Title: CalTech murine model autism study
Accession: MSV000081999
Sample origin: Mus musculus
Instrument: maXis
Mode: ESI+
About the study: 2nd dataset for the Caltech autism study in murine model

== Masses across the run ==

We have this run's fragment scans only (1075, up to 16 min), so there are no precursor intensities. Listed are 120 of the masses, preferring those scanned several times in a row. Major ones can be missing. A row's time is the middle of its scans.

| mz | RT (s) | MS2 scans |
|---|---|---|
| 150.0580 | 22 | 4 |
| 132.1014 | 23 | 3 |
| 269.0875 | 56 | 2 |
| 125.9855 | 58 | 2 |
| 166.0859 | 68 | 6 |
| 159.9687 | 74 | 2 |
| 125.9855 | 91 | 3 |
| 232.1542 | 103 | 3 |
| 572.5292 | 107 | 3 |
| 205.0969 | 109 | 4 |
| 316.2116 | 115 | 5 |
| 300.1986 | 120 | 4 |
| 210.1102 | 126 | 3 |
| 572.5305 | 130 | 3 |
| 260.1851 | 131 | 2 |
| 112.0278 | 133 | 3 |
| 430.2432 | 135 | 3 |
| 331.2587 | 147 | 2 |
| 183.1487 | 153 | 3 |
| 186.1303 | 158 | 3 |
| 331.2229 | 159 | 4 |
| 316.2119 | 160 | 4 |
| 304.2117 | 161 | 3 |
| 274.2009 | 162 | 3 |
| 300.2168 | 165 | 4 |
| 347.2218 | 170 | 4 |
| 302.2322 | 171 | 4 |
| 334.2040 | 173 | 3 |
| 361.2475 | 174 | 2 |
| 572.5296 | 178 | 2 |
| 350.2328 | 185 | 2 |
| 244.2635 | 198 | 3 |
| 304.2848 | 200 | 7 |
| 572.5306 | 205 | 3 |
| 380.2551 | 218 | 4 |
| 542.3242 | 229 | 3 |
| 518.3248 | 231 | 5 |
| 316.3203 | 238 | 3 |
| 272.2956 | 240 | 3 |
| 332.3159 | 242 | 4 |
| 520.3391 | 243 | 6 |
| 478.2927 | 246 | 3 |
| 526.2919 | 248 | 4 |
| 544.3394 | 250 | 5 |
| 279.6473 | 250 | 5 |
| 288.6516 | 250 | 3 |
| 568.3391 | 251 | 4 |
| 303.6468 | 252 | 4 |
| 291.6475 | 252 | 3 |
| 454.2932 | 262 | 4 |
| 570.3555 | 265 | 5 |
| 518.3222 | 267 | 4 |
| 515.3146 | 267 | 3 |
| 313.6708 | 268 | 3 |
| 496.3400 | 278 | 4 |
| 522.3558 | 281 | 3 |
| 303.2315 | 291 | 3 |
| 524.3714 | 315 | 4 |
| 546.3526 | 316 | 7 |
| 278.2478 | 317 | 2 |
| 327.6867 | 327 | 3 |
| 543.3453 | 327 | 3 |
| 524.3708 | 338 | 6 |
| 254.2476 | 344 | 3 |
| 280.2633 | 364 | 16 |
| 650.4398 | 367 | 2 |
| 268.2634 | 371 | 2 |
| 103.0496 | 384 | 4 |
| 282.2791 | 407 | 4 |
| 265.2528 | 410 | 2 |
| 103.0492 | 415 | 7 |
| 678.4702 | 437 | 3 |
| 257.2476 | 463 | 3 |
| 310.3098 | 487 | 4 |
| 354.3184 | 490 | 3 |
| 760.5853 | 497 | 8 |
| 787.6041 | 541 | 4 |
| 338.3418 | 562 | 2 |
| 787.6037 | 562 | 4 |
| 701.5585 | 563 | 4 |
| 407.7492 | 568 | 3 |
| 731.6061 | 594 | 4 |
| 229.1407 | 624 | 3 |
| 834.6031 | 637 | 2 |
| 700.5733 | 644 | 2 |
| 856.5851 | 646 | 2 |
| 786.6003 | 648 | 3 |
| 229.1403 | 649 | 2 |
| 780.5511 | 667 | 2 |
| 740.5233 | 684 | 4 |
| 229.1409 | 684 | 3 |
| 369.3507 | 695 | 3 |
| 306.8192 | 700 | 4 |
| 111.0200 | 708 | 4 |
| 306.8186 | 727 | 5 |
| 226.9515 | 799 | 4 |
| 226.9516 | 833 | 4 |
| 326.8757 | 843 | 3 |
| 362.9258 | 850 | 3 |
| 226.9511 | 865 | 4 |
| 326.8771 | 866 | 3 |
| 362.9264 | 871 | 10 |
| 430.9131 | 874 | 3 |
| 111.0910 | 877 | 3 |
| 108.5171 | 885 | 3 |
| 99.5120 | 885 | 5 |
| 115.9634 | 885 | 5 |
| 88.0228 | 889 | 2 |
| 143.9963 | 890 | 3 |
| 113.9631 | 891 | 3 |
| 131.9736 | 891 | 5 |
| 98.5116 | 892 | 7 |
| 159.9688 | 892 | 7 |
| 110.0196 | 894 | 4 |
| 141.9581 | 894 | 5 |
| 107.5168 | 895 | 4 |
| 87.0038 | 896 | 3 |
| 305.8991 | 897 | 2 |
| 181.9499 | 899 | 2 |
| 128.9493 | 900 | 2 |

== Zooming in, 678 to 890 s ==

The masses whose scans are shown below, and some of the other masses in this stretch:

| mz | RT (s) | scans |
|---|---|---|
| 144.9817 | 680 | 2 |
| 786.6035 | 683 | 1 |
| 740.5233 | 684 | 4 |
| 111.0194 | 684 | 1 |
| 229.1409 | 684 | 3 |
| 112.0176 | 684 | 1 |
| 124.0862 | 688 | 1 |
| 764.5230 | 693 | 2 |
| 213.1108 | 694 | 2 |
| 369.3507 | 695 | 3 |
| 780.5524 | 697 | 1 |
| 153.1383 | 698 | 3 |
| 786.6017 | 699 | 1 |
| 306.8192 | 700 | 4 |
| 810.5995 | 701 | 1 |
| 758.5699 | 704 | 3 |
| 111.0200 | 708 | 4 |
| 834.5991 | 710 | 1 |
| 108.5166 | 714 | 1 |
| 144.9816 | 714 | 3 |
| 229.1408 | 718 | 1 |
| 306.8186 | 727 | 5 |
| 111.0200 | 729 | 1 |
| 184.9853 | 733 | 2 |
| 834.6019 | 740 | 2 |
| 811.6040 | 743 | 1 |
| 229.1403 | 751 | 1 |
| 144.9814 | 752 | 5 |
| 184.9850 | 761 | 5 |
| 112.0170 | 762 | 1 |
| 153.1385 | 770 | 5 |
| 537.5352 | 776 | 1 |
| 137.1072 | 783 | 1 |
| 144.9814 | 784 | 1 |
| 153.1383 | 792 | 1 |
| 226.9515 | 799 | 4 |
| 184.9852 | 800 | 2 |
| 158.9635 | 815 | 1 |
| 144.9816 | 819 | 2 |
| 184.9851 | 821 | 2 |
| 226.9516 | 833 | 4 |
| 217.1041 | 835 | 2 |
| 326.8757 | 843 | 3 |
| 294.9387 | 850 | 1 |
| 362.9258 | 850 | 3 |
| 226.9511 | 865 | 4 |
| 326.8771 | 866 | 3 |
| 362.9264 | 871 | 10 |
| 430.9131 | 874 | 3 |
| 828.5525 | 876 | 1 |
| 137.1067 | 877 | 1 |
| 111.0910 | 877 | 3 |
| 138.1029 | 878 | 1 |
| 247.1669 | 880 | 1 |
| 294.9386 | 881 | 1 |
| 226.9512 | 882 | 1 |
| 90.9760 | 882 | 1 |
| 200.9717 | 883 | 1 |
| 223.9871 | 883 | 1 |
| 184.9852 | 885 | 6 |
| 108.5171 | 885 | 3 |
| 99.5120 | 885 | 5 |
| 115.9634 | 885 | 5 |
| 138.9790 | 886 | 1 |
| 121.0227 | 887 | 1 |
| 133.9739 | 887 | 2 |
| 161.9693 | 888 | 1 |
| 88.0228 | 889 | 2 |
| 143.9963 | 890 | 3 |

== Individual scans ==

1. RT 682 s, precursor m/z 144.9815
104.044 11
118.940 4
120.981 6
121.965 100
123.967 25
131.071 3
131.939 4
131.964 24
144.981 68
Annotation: Reads as inorganic or metal-containing ion. (p = 0.80)

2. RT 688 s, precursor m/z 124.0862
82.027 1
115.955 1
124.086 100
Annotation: Composition C6H10N3+; not identified further. A better scan would help confirm this.

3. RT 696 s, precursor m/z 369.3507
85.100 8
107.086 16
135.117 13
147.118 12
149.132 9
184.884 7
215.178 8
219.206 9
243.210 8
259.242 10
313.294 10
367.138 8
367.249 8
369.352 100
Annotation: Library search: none. No formula scored well.

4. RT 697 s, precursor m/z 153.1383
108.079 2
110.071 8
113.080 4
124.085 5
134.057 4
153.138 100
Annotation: Best ion formula, uncertain: C9H17N2+.

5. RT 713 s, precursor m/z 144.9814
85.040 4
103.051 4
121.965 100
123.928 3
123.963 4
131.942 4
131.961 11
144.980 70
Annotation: Reads as inorganic or metal-containing ion. (p = 0.80)

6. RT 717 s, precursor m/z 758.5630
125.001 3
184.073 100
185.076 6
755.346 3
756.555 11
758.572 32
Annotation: A weak lead: PC 34:2, C42H80NO8P, [M+H]+. A better scan would help confirm this. (p = 0.64).
Annotated peaks: 184.073 C5H15NO4P+; 758.572 precursor

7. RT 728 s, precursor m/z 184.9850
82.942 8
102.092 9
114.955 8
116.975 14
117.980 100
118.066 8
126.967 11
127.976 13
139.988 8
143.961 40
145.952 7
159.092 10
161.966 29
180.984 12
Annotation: Reads as inorganic or metal-containing ion. (p = 0.80)

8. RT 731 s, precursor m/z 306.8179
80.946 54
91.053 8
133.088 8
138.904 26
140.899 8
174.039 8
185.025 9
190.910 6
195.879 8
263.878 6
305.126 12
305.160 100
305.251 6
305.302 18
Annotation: Reads as inorganic or metal-containing ion. A better scan would help confirm this. (p = 0.71)

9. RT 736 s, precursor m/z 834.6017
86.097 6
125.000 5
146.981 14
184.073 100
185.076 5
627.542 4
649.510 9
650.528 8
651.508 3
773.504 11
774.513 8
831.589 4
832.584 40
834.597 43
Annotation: Probably PC 40:6, C48H84NO8P, as [M+H]+. (p = 0.89).
Annotated peaks: 86.097 C5H12N+; 125.000 C2H6O4P+; 184.073 C5H15NO4P+; 834.597 precursor

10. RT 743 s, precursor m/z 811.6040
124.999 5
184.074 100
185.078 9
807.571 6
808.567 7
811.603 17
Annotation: Probably PC 38:4, C46H84NO8P, as [M+H]+. What was isolated is the M+1 isotope of that ion. (p = 0.83)

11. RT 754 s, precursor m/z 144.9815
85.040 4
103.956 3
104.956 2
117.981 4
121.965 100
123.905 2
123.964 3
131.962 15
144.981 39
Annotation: Reads as inorganic or metal-containing ion. (p = 0.80)

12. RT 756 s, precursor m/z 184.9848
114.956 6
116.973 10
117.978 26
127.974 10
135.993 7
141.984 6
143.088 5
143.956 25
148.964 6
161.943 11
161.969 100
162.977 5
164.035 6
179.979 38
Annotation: Reads as inorganic or metal-containing ion. (p = 0.80)

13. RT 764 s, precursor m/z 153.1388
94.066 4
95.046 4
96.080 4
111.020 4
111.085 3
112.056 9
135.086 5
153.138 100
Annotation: Best ion formula, uncertain: C9H17N2+.

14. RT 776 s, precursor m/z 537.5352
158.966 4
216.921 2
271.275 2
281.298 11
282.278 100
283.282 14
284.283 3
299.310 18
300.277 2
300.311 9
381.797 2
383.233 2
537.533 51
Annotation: Tentatively N-[2-(hexadecanoylamino)ethyl]hexadecanamide, CCCCCCCCCCCCCCCC(=O)NCCNC(=O)CCCCCCCCCCCCCCC or a related isomer (C34H68N2O2, [M+H]+). (p = 0.60). Likely class: Fatty Acyls. A better scan would help confirm this.
Annotated peaks: 282.278 C18H36NO+; 537.533 precursor

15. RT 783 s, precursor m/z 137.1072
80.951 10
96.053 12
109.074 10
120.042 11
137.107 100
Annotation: Ion C8H13N2+, likely [M+H]+ of C8H12N2; structure open.

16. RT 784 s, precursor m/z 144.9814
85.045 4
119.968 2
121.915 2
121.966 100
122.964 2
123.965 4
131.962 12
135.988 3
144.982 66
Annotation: Reads as inorganic or metal-containing ion. (p = 0.80)

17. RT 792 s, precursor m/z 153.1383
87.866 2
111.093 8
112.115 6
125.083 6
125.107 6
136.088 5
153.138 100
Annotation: Composition C9H17N2+; not identified further.

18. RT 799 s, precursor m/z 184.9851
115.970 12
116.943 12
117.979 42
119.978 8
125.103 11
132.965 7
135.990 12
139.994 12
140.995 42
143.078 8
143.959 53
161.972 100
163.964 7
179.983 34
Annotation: Reads as inorganic or metal-containing ion. (p = 0.80)

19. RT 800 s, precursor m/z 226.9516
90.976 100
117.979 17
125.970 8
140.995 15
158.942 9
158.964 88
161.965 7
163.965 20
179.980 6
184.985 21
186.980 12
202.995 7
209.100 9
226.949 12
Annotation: Reads as salt cluster ion. (p = 0.80)

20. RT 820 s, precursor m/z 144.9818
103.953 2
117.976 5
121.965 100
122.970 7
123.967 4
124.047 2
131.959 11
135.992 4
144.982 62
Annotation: Reads as inorganic or metal-containing ion. (p = 0.80)

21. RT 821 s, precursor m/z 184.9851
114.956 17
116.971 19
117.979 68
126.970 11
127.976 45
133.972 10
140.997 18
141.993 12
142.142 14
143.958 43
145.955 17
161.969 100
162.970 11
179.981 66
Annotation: Reads as inorganic or metal-containing ion. (p = 0.80)

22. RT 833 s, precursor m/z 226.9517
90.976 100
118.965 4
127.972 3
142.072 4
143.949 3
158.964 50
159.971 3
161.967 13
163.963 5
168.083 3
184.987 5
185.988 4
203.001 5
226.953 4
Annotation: Reads as salt cluster ion. (p = 0.80)

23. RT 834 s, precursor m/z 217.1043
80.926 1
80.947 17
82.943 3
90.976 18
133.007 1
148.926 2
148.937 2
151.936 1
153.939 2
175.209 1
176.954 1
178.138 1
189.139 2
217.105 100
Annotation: Reads as inorganic or metal-containing ion. (p = 0.80)

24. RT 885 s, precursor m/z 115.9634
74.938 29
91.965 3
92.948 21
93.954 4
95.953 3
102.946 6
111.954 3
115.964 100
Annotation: Reads as inorganic or metal-containing ion. A better scan would help confirm this. (p = 0.72)

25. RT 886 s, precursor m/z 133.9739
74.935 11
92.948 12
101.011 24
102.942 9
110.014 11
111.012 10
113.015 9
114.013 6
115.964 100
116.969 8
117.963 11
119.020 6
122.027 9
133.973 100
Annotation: Reads as inorganic or metal-containing ion. A better scan would help confirm this. (p = 0.78)

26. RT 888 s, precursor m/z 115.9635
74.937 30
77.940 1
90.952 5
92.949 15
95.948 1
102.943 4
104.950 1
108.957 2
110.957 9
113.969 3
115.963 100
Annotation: Reads as inorganic or metal-containing ion. (p = 0.80)

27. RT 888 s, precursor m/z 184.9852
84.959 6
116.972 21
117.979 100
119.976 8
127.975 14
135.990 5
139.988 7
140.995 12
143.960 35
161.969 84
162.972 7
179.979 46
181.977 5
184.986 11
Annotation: Reads as inorganic or metal-containing ion. (p = 0.80)

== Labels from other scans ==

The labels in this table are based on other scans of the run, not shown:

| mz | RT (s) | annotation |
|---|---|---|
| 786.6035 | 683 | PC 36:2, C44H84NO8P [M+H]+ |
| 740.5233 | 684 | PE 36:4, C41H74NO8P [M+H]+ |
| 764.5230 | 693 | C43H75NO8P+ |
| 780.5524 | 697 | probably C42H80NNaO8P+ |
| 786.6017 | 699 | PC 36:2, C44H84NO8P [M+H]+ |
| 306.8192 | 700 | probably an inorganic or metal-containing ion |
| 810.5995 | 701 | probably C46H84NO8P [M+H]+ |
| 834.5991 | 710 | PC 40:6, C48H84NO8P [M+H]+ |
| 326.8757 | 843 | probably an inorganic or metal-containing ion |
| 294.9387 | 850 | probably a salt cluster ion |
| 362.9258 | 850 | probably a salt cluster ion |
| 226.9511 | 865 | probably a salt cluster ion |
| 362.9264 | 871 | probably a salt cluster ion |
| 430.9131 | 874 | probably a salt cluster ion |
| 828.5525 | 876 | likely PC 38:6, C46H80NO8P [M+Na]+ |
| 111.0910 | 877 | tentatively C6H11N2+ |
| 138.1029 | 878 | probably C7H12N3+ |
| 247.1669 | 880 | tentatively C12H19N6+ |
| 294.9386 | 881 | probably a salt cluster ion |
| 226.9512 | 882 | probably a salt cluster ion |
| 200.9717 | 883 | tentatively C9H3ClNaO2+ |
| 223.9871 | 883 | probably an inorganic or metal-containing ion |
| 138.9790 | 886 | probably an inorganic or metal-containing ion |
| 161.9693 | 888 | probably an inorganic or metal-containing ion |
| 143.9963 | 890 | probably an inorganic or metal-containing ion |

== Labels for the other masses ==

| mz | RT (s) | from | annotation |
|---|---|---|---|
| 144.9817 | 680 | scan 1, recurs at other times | probably an inorganic or metal-containing ion (perhaps background, or a peak's tail) |
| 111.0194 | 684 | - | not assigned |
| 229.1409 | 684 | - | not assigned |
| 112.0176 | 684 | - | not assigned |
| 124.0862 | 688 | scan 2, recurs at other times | probably C6H10N3+ (perhaps background, or a peak's tail) |
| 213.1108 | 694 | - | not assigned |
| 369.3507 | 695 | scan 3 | not assigned |
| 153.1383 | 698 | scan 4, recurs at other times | tentatively C9H17N2+ (perhaps background, or a peak's tail) |
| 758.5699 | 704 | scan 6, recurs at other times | tentatively PC 34:2, C42H80NO8P [M+H]+ (perhaps background, or a peak's tail) |
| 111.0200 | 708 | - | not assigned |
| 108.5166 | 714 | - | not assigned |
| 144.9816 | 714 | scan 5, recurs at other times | probably an inorganic or metal-containing ion (perhaps background, or a peak's tail) |
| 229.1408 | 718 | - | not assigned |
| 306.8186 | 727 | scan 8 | probably an inorganic or metal-containing ion |
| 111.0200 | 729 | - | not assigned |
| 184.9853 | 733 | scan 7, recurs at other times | probably an inorganic or metal-containing ion (perhaps background, or a peak's tail) |
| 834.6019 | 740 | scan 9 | likely PC 40:6, C48H84NO8P [M+H]+ |
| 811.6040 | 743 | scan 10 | perhaps an isotope peak of C46H85NO8P+ |
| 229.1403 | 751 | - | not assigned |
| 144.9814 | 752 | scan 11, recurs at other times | probably an inorganic or metal-containing ion (perhaps background, or a peak's tail) |
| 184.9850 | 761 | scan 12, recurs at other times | probably an inorganic or metal-containing ion (perhaps background, or a peak's tail) |
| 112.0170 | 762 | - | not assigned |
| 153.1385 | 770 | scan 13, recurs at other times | tentatively C9H17N2+ (perhaps background, or a peak's tail) |
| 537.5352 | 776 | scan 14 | tentatively N-[2-(hexadecanoylamino)ethyl]hexadecanamide or an isomer, C34H68N2O2 [M+H]+, usually a lab contaminant |
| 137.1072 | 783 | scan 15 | probably C8H12N2 [M+H]+ |
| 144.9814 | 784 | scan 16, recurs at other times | probably an inorganic or metal-containing ion (perhaps background, or a peak's tail) |
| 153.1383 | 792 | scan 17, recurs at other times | probably C9H17N2+ (perhaps background, or a peak's tail) |
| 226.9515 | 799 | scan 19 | probably a salt cluster ion |
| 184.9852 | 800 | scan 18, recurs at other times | probably an inorganic or metal-containing ion (perhaps background, or a peak's tail) |
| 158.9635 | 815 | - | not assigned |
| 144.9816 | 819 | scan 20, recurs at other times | probably an inorganic or metal-containing ion (perhaps background, or a peak's tail) |
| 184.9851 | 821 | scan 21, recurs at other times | probably an inorganic or metal-containing ion (perhaps background, or a peak's tail) |
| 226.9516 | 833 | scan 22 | probably a salt cluster ion |
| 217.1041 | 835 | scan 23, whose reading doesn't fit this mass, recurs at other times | not assigned (perhaps background, or a peak's tail) |
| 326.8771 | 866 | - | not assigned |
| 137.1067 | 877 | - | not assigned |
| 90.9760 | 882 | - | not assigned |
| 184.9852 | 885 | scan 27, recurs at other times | probably an inorganic or metal-containing ion (perhaps background, or a peak's tail) |
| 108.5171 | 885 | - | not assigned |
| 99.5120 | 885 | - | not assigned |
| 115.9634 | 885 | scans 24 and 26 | probably an inorganic or metal-containing ion |
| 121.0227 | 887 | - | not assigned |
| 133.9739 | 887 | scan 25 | probably an inorganic or metal-containing ion |
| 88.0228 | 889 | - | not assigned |